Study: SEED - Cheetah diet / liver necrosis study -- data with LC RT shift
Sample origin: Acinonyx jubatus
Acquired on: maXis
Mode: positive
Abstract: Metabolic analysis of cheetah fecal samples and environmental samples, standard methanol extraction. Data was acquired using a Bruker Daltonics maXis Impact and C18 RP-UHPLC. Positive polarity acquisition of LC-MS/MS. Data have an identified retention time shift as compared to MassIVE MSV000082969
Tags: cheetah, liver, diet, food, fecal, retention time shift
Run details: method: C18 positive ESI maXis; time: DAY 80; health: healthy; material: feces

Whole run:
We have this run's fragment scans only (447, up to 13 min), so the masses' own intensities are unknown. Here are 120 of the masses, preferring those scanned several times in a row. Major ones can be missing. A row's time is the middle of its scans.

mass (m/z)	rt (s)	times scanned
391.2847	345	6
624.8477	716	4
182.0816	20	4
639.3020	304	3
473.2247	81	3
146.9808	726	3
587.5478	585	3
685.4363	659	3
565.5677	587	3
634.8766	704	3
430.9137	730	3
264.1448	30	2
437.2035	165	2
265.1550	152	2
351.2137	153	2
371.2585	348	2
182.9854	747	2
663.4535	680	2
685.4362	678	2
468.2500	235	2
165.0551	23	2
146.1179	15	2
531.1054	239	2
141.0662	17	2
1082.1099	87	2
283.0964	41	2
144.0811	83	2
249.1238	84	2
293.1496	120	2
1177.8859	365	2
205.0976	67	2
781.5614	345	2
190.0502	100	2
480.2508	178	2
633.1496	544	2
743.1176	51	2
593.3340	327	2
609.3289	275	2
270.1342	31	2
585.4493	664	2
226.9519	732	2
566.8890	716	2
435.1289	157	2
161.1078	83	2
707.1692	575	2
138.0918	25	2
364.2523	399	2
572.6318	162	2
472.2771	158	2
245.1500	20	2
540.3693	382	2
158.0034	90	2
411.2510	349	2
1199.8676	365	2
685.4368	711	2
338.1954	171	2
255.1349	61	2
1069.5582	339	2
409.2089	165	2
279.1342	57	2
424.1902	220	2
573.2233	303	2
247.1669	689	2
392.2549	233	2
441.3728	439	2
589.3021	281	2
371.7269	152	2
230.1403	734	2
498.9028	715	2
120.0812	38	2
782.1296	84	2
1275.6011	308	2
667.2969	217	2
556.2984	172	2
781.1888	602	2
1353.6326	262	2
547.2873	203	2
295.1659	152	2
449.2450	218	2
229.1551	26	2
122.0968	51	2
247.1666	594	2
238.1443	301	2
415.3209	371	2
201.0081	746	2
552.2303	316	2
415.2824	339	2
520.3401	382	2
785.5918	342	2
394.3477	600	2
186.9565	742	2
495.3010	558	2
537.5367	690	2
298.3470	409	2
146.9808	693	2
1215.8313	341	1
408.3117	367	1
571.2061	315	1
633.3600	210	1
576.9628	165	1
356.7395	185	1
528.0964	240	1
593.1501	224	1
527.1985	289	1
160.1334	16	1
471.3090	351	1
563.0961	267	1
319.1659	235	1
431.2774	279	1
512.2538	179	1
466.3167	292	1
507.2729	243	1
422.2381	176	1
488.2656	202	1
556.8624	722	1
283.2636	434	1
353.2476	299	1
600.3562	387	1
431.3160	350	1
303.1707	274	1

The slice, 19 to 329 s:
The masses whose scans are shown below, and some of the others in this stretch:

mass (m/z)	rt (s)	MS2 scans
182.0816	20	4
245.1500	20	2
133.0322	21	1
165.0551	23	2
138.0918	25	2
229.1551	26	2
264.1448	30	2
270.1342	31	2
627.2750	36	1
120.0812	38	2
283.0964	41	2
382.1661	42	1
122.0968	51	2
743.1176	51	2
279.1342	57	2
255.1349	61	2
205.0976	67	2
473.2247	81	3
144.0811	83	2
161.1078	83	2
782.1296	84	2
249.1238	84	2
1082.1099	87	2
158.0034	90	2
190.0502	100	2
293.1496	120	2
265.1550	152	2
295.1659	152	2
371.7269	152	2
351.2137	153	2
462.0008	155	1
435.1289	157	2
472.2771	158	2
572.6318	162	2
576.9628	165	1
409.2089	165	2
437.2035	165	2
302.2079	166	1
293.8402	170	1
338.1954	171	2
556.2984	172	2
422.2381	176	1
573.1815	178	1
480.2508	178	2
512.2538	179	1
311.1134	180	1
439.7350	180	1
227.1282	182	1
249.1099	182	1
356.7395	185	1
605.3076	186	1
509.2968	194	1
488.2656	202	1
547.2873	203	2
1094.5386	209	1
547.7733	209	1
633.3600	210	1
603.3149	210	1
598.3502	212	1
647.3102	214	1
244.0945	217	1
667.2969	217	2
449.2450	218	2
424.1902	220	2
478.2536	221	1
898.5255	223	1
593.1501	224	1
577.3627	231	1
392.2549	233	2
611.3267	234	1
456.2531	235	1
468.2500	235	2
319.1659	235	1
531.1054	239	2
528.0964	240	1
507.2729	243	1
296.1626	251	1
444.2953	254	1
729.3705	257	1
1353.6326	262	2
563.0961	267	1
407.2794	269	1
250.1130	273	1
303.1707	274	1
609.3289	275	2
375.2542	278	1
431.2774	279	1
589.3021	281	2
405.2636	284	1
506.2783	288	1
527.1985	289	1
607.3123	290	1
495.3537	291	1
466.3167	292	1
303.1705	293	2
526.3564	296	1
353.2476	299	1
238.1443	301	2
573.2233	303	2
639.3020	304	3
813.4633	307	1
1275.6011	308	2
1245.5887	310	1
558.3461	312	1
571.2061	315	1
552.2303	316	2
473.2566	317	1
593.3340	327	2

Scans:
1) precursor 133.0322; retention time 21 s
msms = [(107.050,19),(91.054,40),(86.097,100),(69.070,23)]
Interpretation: Fragments with one fitting formula: 69.070 C5H9+. Formula: undetermined. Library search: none.

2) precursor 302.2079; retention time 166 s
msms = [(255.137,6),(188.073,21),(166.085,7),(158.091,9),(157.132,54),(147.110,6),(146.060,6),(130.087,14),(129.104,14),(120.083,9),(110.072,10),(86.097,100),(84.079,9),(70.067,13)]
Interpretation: Ion C14H28N3O4+, likely [M+H]+ of C14H27N3O4; structure open.
Fragment ions:
86.097 C5H12N+
110.072 C5H8N3+
130.087 C6H12NO2+
146.060 C9H8NO+
Candidates for C14H27N3O4 [M+H]+, with the chance of each:
Ala-Ile-Val, CCC(C)C(NC(=O)C(C)N)C(=O)NC(C(=O)O)C(C)C, p=15%
Ala-Leu-Val, CC(C)CC(NC(=O)C(C)N)C(=O)NC(C(=O)O)C(C)C, p=12%
Leu-Ala-Val, CC(C)CC(N)C(=O)NC(C)C(=O)NC(C(=O)O)C(C)C, p=8%
Ile-Ala-Val, CCC(C)C(N)C(=O)NC(C)C(=O)NC(C(=O)O)C(C)C, p=8%
CCCC(NC(=O)C(C)NC(=O)C(N)CC(C)C)C(=O)O (in silico), p=3%
something else, p=54%

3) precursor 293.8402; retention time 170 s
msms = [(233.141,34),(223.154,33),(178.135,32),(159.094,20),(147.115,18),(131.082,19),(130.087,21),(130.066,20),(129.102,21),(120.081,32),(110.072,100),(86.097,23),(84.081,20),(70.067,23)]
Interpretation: Fragments with one fitting formula: 86.097 C5H12N+, 84.081 C5H10N+. Formula: undetermined. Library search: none.

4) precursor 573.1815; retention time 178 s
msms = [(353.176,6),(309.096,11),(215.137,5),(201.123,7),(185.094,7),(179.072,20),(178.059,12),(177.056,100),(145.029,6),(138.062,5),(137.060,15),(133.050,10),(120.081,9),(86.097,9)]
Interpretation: Ion formula probably C25H33O15+.
Fragment ions:
133.050 C5H9O4+
137.060 C8H9O2+
145.029 C9H5O2+
177.056 C10H9O3+
179.072 C10H11O3+
353.176 C22H25O4+

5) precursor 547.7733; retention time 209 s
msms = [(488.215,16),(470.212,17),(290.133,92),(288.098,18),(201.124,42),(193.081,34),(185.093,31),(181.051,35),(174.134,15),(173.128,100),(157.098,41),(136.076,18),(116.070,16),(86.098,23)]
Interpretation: Formula: undetermined. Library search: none.

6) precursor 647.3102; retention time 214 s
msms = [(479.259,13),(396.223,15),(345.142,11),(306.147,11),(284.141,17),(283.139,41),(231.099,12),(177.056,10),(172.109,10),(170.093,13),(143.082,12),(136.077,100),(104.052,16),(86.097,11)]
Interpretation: Fragments with one fitting formula: 170.093 C7H12N3O2+, 143.082 C6H11N2O2+, 136.077 C8H10NO+, 86.097 C5H12N+. Formula: undetermined. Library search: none.

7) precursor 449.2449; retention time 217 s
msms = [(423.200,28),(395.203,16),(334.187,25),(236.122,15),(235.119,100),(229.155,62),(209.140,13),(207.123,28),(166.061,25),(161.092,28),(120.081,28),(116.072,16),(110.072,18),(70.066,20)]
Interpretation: Reads as magnesium adduct ion (MgC17H37N4O8+).

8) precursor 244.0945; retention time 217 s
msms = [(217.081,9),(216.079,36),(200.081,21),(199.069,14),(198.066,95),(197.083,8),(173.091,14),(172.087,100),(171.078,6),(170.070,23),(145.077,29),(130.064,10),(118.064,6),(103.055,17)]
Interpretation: Fragments with one fitting formula: 172.087 C10H10N3+, 103.055 C8H7+. Formula: undetermined. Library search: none.

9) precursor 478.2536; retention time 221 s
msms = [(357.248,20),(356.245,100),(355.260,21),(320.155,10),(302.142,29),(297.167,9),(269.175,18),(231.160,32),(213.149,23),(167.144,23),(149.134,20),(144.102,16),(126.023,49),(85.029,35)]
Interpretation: Fragments with one fitting formula: 167.144 C11H19O+, 149.134 C11H17+, 85.029 C4H5O2+. Formula: undetermined. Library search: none.

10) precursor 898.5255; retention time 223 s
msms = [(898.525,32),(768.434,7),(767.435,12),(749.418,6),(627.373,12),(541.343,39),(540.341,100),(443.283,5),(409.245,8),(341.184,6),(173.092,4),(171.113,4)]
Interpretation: Ion formula probably C41H72N9O13+.
Fragment ions:
171.113 C8H15N2O2+
173.092 C7H13N2O3+
898.525 C41H72N9O13+ (precursor)

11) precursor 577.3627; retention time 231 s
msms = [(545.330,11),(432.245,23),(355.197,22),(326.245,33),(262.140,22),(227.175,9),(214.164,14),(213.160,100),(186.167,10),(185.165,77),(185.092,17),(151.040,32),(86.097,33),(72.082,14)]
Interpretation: Fragments with one fitting formula: 86.097 C5H12N+, 72.082 C4H10N+. Formula: undetermined. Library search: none.

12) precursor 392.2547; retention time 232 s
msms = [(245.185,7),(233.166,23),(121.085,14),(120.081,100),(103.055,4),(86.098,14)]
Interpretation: Tentatively Phe-Leu-Ile, CCC(C)C(NC(=O)C(CC(C)C)NC(=O)C(N)Cc1ccccc1)C(=O)O or a related isomer (C21H33N3O4, [M+H]+).
Fragment ions:
103.055 C8H7+
120.081 C8H10N+
233.166 C14H21N2O+

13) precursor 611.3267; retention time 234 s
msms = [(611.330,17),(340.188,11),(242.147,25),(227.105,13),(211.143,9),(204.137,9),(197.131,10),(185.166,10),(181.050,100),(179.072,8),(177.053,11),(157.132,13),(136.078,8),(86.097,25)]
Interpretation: Fragments with one fitting formula: 86.097 C5H12N+. Formula: undetermined. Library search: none.

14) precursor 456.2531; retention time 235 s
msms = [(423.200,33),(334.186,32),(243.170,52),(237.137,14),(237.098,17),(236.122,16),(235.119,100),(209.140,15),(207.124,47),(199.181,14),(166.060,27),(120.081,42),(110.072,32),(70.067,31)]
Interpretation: Fragments with one fitting formula: 120.081 C8H10N+, 110.072 C5H8N3+. Formula: undetermined. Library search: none.

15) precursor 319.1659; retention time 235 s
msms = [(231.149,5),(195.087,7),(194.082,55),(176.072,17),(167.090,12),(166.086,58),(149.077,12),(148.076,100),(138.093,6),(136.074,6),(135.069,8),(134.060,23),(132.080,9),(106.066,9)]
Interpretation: Ion C17H23N2O4+, likely [M+H]+ of C17H22N2O4; structure open.
Fragment ions:
106.066 C7H8N+
134.060 C8H8NO+
138.093 C8H12NO+
148.076 C9H10NO+
166.086 C9H12NO2+
176.072 C10H10NO2+
194.082 C10H12NO3+

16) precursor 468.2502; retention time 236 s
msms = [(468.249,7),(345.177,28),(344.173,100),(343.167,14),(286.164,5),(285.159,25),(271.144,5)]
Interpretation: Ion formula probably C26H34N3O5+. May be an in-source fragment.
Fragment ions:
271.144 C16H19N2O2+
285.159 C17H21N2O2+
343.167 C19H23N2O4+
344.173 C19H24N2O4+•
468.249 C26H34N3O5+ (precursor)

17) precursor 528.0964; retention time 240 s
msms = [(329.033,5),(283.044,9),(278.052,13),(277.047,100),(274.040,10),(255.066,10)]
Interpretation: Formula candidates: C16H22N3O17+ 0.08. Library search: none.

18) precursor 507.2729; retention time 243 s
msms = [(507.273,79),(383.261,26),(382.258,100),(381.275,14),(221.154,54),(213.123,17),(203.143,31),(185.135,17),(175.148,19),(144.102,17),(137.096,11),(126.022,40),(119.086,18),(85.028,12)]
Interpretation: Ion formula probably C23H43N2O8S+.
Fragment ions:
85.028 C4H5O2+
119.086 C9H11+
126.022 C2H8NO3S+
137.096 C9H13O+
144.102 C7H14NO2+
175.148 C13H19+
203.143 C14H19O+
221.154 C14H21O2+
381.275 C21H37N2O4+
382.258 C21H36NO5+
507.273 C23H43N2O8S+ (precursor)

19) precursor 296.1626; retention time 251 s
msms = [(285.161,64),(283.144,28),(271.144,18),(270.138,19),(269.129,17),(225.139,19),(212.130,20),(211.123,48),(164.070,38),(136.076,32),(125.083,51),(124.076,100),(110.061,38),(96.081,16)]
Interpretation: Fragments with one fitting formula: 136.076 C8H10NO+, 124.076 C7H10NO+, 110.061 C6H8NO+, 96.081 C6H10N+. Formula: undetermined. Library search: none.

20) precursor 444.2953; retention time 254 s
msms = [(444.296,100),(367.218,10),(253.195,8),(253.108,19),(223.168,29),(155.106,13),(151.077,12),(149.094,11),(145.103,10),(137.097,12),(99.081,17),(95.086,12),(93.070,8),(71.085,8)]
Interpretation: Ion formula probably C23H42NO7+. A better scan would help confirm this.

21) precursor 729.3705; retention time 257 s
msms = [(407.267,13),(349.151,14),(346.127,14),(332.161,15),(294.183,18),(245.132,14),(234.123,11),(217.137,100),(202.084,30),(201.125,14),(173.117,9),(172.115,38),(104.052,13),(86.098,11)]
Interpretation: Formula: undetermined. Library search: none.

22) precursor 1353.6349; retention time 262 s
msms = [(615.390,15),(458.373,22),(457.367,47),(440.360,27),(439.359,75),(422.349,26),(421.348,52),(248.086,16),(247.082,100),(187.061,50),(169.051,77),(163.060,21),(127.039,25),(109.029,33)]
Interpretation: Ion C63H101O31+, likely [M+H]+ of C63H100O31; structure open. Likely class: Organooxygen compounds.
Fragment ions:
109.029 C6H5O2+
127.039 C6H7O3+
163.060 C6H11O5+
169.051 C8H9O4+
187.061 C8H11O5+
247.082 C10H15O7+
421.348 C30H45O+
439.359 C30H47O2+
457.367 C30H49O3+
Candidates for C63H100O31 [M+H]+, with the chance of each:
CC(=O)OCC1OC(OC2C(O)COC(OC3C(O)C(C)(C)CC4C5=CCC6C7(C)CCC(OC8OC(C(=O)O)C(O)C(O)C8OC8OC(CO)C(O)C(O)C8OC8OC(CO)C(O)C(O)C8O)C(C)(CO)C7CCC6(C)C5(C)CCC43C)C2O)C(O)C(O)C1OC(C)=O (in silico), p=7%
CC(=O)OCC1OC(OC2C(O)COC(OC3C(O)C(C)(C)CC4C5=CCC6C7(C)CCC(OC8OC(C(=O)O)C(O)C(O)C8OC8OC(CO)C(O)C(O)C8OC8OC(CO)C(O)C(O)C8O)C(C)(CO)C7CCC6(C)C5(C)CCC43C)C2O)C(O)C(OC(C)=O)C1O (in silico), p=5%
something else, p=88%

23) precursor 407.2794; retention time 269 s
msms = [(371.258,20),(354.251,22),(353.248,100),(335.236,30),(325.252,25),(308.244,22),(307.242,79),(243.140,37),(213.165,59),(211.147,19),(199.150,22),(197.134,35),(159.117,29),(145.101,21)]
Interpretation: Likely 3-alpha-7-beta-12-keto, CC(CCC(=O)O)C1CCC2C3C(O)CC4CC(O)CCC4(C)C3CC(=O)C12C (C24H38O5, [M+H]+).
Fragment ions:
145.101 C11H13+
159.117 C12H15+
197.134 C15H17+
213.165 C16H21+
307.242 C23H31+
335.236 C24H31O+
353.248 C24H33O2+ (3 H2O lost)
371.258 C24H35O3+ (2 H2O lost)
Candidates for C24H38O5 [M+H]+, with the chance of each:
3-alpha-7-beta-12-keto, CC(CCC(=O)O)C1CCC2C3C(O)CC4CC(O)CCC4(C)C3CC(=O)C12C, p=78%
CC(CCC(=O)O)C1CC(=O)C2C3CCC4CC(O)CCC4(C)C3CC(O)C12C, p=3%
something else, p=19%

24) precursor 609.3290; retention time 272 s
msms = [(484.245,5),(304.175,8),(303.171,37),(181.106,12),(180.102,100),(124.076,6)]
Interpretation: Ion C33H45N4O7+, likely [M+H]+ of C33H44N4O7; structure open. Likely class: Tetrapyrroles and derivatives.
Fragment ions:
124.076 C7H10NO+
180.102 C10H14NO2+
303.171 C17H23N2O3+
484.245 C26H34N3O6+

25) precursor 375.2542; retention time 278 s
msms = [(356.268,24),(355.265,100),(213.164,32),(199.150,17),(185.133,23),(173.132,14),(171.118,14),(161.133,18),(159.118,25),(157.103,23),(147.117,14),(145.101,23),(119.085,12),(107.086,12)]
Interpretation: Fragments with one fitting formula: 161.133 C12H17+, 147.117 C11H15+, 145.101 C11H13+, 119.085 C9H11+, 107.086 C8H11+. Formula: undetermined. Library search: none.

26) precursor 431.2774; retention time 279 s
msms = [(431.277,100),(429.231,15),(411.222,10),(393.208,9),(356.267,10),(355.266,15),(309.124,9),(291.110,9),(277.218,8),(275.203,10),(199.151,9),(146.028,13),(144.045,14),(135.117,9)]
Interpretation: Ion formula probably C24H40NaO5+. A better scan would help confirm this.

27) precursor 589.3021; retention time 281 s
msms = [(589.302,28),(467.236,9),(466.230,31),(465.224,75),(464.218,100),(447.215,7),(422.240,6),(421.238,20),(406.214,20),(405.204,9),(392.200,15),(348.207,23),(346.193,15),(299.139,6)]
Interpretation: Ion C33H41N4O6+, likely [M+H]+ of C33H40N4O6; structure open.
Fragment ions:
299.139 C17H19N2O3+
346.193 C22H24N3O+
348.207 C22H26N3O+
405.204 C21H29N2O6+
406.214 C24H28N3O3+
421.238 C27H33O4+
464.218 C26H30N3O5+
589.302 C33H41N4O6+ (precursor)
Candidates for C33H40N4O6 [M+H]+, with the chance of each:
CC=C1C(=CC2=NC(=Cc3[nH]c(CC4NC(=O)C(CC)=C4C)c(C)c3CCC(=O)O)C(CCC(=O)O)=C2C)NC(=O)C1C (in silico), p=13%
something else, p=87%

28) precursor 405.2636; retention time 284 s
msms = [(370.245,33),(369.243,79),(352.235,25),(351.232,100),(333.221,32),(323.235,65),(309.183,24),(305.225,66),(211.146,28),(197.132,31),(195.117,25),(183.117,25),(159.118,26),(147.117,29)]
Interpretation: Likely 3a-7,12-diketo-cholanic-acid, CC(CCC(=O)O)C1CCC2C3C(=O)CC4CC(O)CCC4(C)C3CC(=O)C12C or a close isomer (C24H36O5, [M+H]+).

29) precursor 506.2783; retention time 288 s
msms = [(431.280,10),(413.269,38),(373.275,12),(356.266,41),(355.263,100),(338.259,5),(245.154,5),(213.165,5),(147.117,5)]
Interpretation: Ion formula probably C24H44NO8S+. This ion alone may not settle the call.

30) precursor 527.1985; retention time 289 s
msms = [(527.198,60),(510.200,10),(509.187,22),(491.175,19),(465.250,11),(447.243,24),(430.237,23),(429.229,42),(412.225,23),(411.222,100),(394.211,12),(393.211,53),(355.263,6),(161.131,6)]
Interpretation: Mass differences fit SO3 to 447.243. Formula candidates: C25H37O8P2+ 0.23. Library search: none.

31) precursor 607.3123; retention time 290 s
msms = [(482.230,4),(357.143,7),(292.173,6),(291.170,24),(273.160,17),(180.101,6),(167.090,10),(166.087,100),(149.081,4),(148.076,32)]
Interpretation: Ion C33H43N4O7+, likely [M+H]+ of C33H42N4O7; structure open.
Fragment ions:
148.076 C9H10NO+
166.087 C9H12NO2+
273.160 C16H21N2O2+
291.170 C16H23N2O3+
357.143 C14H21N4O7+
482.230 C26H32N3O6+

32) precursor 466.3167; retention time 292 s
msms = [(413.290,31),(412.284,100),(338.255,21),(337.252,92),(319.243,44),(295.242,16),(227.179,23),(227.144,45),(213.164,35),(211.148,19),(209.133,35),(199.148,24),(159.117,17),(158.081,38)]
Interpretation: Likely glycocholic acid, CC(CCC(=O)NCC(=O)O)C1CCC2C3C(O)CC4CC(O)CCC4(C)C3CC(O)C12C (C26H43NO6, [M+H]+).
Fragment ions:
158.081 C7H12NO3+ from *C(C)CCC(=O)NCC(=O)O
159.117 C12H15+
199.148 C15H19+
209.133 C16H17+
211.148 C16H19+
213.164 C16H21+
227.144 C16H19O+
319.243 C24H31+
Candidates for C26H43NO6 [M+H]+, with the chance of each:
glycocholic acid, CC(CCC(=O)NCC(=O)O)C1CCC2C3C(O)CC4CC(O)CCC4(C)C3CC(O)C12C, p=88%
something else, p=12%

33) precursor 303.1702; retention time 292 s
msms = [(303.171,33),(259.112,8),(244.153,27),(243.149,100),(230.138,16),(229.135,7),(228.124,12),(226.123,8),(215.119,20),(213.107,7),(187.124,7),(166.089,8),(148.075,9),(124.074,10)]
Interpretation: Tentatively CCC1=C(C)C(=O)NC1=Cc1[nH]c(C)c(CCC(=O)O)c1C or a related isomer (C17H22N2O3, [M+H]+). Likely class: Tetrapyrroles and derivatives. A better scan would help confirm this.
Fragment ions:
148.075 C9H10NO+
187.124 C12H15N2+
215.119 C13H15N2O+ (C4H8O2 lost)
226.123 C15H16NO+ (C2H7NO2 lost)
229.135 C14H17N2O+ (C3H6O2 lost)
243.149 C15H19N2O+ (C2H4O2 lost)
303.171 C17H23N2O3+ (precursor)
Candidates for C17H22N2O3 [M+H]+, with the chance of each:
CCC1=C(C)C(=O)NC1=Cc1[nH]c(C)c(CCC(=O)O)c1C, p=26%
CCC1=C(CC)C(=Cc2[nH]cc(CCC(=O)O)c2C)NC1=O, p=4%
CCC1=C(C)C(=O)NC1=Cc1cc(C)c(CCCC(=O)O)[nH]1, p=4%
something else, p=66%

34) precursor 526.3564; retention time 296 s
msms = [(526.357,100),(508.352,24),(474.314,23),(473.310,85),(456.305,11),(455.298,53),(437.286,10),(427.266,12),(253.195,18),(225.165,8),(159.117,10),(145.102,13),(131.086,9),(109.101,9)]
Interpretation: Ion formula probably C29H52NO5S+.
Fragment ions:
109.101 C8H13+
131.086 C10H11+
145.102 C11H13+
159.117 C12H15+
225.165 C17H21+
253.195 C19H25+
455.298 C29H43O2S+
473.310 C29H45O3S+ (2 H2O + NH3 lost)
526.357 C29H52NO5S+ (precursor)

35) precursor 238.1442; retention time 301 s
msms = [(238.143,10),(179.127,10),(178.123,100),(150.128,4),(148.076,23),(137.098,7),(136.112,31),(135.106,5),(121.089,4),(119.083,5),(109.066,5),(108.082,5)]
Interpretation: Ion C13H20NO3+, likely [M+H]+ of C13H19NO3; structure open.
Fragment ions:
108.082 C7H10N+
109.066 C7H9O+
136.112 C9H14N+
148.076 C9H10NO+ (C4H10O2 lost)
150.128 C10H16N+ (C3H4O3 lost)
178.123 C11H16NO+ (C2H4O2 lost)
238.143 C13H20NO3+ (precursor)

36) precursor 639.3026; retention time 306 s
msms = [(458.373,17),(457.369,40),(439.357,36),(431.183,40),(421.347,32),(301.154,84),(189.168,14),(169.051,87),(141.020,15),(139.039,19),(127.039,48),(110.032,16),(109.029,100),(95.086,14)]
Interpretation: Fragments with one fitting formula: 139.039 C7H7O3+, 127.039 C6H7O3+, 109.029 C6H5O2+, 95.086 C7H11+. Formula: undetermined. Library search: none.

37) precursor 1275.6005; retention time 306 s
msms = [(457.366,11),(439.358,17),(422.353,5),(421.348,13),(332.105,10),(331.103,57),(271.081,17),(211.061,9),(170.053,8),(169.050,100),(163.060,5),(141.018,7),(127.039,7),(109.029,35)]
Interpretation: Likely Soyasaponin Af, CC(=O)OCC1OC(OC2C(O)COC(OC3C(O)C(C)(C)CC4C5=CCC6C7(C)CCC(OC8OC(C(=O)O)C(O)C(O)C8OC8OC(CO)C(O)C(O)C8O)C(C)(CO)C7CCC6(C)C5(C)CCC43C)C2O)C(OC(C)=O)C(OC(C)=O)C1OC(C)=O or a close isomer (C61H94O28, [M+H]+).
Fragment ions:
109.029 C6H5O2+
127.039 C6H7O3+
141.018 C6H5O4+
163.060 C6H11O5+
169.050 C8H9O4+
211.061 C10H11O5+
271.081 C12H15O7+
331.103 C14H19O9+
421.348 C30H45O+
439.358 C30H47O2+

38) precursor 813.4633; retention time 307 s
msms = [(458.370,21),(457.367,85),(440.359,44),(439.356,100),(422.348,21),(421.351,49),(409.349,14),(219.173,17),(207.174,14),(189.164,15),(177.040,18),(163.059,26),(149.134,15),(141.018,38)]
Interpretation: Ion formula probably C42H69O15+. A better scan would help confirm this.

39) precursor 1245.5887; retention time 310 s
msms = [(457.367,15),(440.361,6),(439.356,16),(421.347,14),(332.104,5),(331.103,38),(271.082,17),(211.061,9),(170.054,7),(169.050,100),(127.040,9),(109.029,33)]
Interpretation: Tentatively Soyasaponin Ah, CC(=O)OCC1OC(OC2C(O)COC(OC3C(O)C(C)(C)CC4C5=CCC6C7(C)CCC(OC8OC(C(=O)O)C(O)C(O)C8OC8OCC(O)C(O)C8O)C(C)(CO)C7CCC6(C)C5(C)CCC43C)C2O)C(OC(C)=O)C(OC(C)=O)C1OC(C)=O or a related isomer (C60H92O27, [M+H]+).
Fragment ions:
109.029 C6H5O2+
127.040 C6H7O3+
169.050 C8H9O4+
211.061 C10H11O5+
271.082 C12H15O7+
331.103 C14H19O9+
421.347 C30H45O+
439.356 C30H47O2+
457.367 C30H49O3+

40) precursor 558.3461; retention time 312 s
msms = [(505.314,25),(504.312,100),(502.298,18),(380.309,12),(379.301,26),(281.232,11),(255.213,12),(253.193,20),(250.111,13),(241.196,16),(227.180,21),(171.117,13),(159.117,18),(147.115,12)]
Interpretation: Tentatively CC(CCCC(C)C1CCC2C3C(O)CC4CC(O)CCC4(C)C3CC(O)C12C)C(=O)NCCS(=O)(=O)O or a related isomer (C29H51NO7S, [M+H]+).
Fragment ions:
159.117 C12H15+
171.117 C13H15+
227.180 C17H23+
241.196 C18H25+
250.111 C10H20NO4S+
281.232 C18H33S+
379.301 C27H39O+
380.309 C27H40O+•
Candidates for C29H51NO7S [M+H]+, with the chance of each:
CC(CCCC(C)C1CCC2C3C(O)CC4CC(O)CCC4(C)C3CC(O)C12C)C(=O)NCCS(=O)(=O)O, p=40%
CC(CCCC(C)C1CCC2C3C(O)CC4CC(O)CC(O)C4(C)C3CCC12C)C(=O)NCCS(=O)(=O)O, p=6%
something else, p=54%

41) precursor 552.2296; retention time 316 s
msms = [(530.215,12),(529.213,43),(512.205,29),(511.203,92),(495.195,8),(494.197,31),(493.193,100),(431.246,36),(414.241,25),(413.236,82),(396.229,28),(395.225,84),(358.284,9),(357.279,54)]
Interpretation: Formula: undetermined. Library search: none.

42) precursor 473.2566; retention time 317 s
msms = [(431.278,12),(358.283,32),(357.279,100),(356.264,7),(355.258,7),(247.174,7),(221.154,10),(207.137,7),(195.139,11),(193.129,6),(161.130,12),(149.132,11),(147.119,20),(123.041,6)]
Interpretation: Composition C24H41O7S+; not identified further. A better scan would help confirm this.

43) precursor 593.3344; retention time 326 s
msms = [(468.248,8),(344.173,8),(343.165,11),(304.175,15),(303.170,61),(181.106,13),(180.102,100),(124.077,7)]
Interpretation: Tentatively Urobilinogen, CCC1=C(C)C(Cc2[nH]c(Cc3[nH]c(CC4NC(=O)C(C)=C4CC)c(C)c3CCC(=O)O)c(CCC(=O)O)c2C)NC1=O (C33H44N4O6, [M+H]+).
Fragment ions:
124.077 C7H10NO+
180.102 C10H14NO2+
303.170 C17H23N2O3+
343.165 C19H23N2O4+
Candidates for C33H44N4O6 [M+H]+, with the chance of each:
Urobilinogen, CCC1=C(C)C(Cc2[nH]c(Cc3[nH]c(CC4NC(=O)C(C)=C4CC)c(C)c3CCC(=O)O)c(CCC(=O)O)c2C)NC1=O, p=65%
CCC1=C(C)C(Cc2[nH]c(Cc3[nH]c(CC4NC(=O)C(CC)=C4C)c(C)c3CCC(=O)O)c(CCC(=O)O)c2C)NC1=O, p=6%
something else, p=29%

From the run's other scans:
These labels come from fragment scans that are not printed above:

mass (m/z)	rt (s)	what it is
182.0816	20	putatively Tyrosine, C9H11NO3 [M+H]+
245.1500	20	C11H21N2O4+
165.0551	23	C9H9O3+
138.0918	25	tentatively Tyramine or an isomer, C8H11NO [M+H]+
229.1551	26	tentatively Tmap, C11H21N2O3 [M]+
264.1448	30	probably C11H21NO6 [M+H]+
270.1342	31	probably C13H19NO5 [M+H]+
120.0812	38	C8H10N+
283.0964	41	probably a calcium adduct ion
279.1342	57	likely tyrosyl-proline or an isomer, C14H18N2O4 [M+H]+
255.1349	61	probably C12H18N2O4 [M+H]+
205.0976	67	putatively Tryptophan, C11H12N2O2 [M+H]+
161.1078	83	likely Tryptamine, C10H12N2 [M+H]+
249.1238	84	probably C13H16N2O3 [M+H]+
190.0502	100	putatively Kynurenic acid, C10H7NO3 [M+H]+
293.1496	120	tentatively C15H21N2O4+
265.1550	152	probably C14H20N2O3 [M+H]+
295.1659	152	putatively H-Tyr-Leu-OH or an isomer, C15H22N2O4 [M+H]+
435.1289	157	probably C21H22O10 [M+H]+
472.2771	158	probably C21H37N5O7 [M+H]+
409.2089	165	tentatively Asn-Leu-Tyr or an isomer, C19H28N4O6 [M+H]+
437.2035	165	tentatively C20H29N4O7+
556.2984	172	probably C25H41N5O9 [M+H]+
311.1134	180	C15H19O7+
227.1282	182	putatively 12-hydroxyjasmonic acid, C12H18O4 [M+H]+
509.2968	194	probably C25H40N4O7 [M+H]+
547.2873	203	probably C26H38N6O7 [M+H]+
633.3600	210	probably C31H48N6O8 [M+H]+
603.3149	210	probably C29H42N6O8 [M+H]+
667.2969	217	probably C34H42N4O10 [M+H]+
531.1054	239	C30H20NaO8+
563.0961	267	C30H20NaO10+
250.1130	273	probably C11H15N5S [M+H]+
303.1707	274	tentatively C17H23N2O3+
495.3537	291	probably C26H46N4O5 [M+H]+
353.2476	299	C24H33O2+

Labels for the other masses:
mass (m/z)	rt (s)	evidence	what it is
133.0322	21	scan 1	unassigned
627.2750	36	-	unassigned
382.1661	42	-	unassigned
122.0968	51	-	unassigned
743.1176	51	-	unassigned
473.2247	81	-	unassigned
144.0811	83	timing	probably [M+H-NH3]+ of the molecule that gives 161.1078 (likely Tryptamine)
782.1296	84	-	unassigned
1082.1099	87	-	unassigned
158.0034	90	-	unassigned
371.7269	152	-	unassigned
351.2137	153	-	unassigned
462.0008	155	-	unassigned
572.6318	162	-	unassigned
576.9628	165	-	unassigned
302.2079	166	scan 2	probably C14H27N3O4 [M+H]+
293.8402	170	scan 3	unassigned
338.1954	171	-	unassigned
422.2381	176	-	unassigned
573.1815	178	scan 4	tentatively C25H33O15+
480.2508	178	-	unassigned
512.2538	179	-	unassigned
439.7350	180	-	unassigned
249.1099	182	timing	probably [M+Na]+ of the molecule that gives 227.1282 (putatively 12-hydroxyjasmonic acid)
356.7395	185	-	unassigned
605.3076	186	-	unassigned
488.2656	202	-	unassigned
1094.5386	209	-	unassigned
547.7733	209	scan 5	unassigned
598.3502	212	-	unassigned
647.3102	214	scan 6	unassigned
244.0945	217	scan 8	unassigned
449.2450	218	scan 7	probably a magnesium adduct ion
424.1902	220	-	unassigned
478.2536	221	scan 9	unassigned
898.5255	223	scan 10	tentatively C41H72N9O13+
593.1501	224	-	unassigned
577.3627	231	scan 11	unassigned
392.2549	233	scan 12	tentatively Phe-Leu-Ile or an isomer, C21H33N3O4 [M+H]+
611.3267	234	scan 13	unassigned
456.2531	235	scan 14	unassigned
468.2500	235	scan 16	tentatively C26H34N3O5+
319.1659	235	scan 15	probably C17H22N2O4 [M+H]+
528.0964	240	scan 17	unassigned
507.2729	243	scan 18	tentatively C23H43N2O8S+
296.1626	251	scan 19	unassigned
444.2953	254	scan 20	tentatively C23H42NO7+
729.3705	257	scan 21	unassigned
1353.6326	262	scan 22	probably C63H100O31 [M+H]+
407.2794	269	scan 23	likely 3-alpha-7-beta-12-keto, C24H38O5 [M+H]+
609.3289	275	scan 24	probably C33H44N4O7 [M+H]+
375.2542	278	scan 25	unassigned
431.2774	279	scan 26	tentatively C24H40NaO5+
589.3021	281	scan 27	probably C33H40N4O6 [M+H]+
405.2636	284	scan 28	likely 3a-7,12-diketo-cholanic-acid or an isomer, C24H36O5 [M+H]+
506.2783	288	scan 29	tentatively C24H44NO8S+
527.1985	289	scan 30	unassigned
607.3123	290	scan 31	probably C33H42N4O7 [M+H]+
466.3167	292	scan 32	likely glycocholic acid, C26H43NO6 [M+H]+
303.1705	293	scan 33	tentatively CCC1=C(C)C(=O)NC1=Cc1[nH]c(C)c(CCC(=O)O)c1C or an isomer, C17H22N2O3 [M+H]+
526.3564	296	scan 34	tentatively C29H52NO5S+
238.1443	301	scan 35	probably C13H19NO3 [M+H]+
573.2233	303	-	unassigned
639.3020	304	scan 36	unassigned
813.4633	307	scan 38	tentatively C42H69O15+
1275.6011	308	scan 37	likely Soyasaponin Af or an isomer, C61H94O28 [M+H]+
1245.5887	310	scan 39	tentatively Soyasaponin Ah or an isomer, C60H92O27 [M+H]+
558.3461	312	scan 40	tentatively CC(CCCC(C)C1CCC2C3C(O)CC4CC(O)CCC4(C)C3CC(O)C12C)C(=O)NCCS(=O)(=O)O or an isomer, C29H51NO7S [M+H]+
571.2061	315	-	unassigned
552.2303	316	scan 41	unassigned
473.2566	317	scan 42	probably C24H41O7S+
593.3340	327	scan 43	tentatively Urobilinogen, C33H44N4O6 [M+H]+

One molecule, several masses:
- At 83 s, 2 masses probably come from one molecule, likely Tryptamine (C10H12N2): 161.1078 [M+H]+ and 144.0811 [M+H-NH3]+.
- At 182 s, 2 masses probably come from one molecule, putatively 12-hydroxyjasmonic acid (C12H18O4): 227.1282 [M+H]+ and 249.1099 [M+Na]+.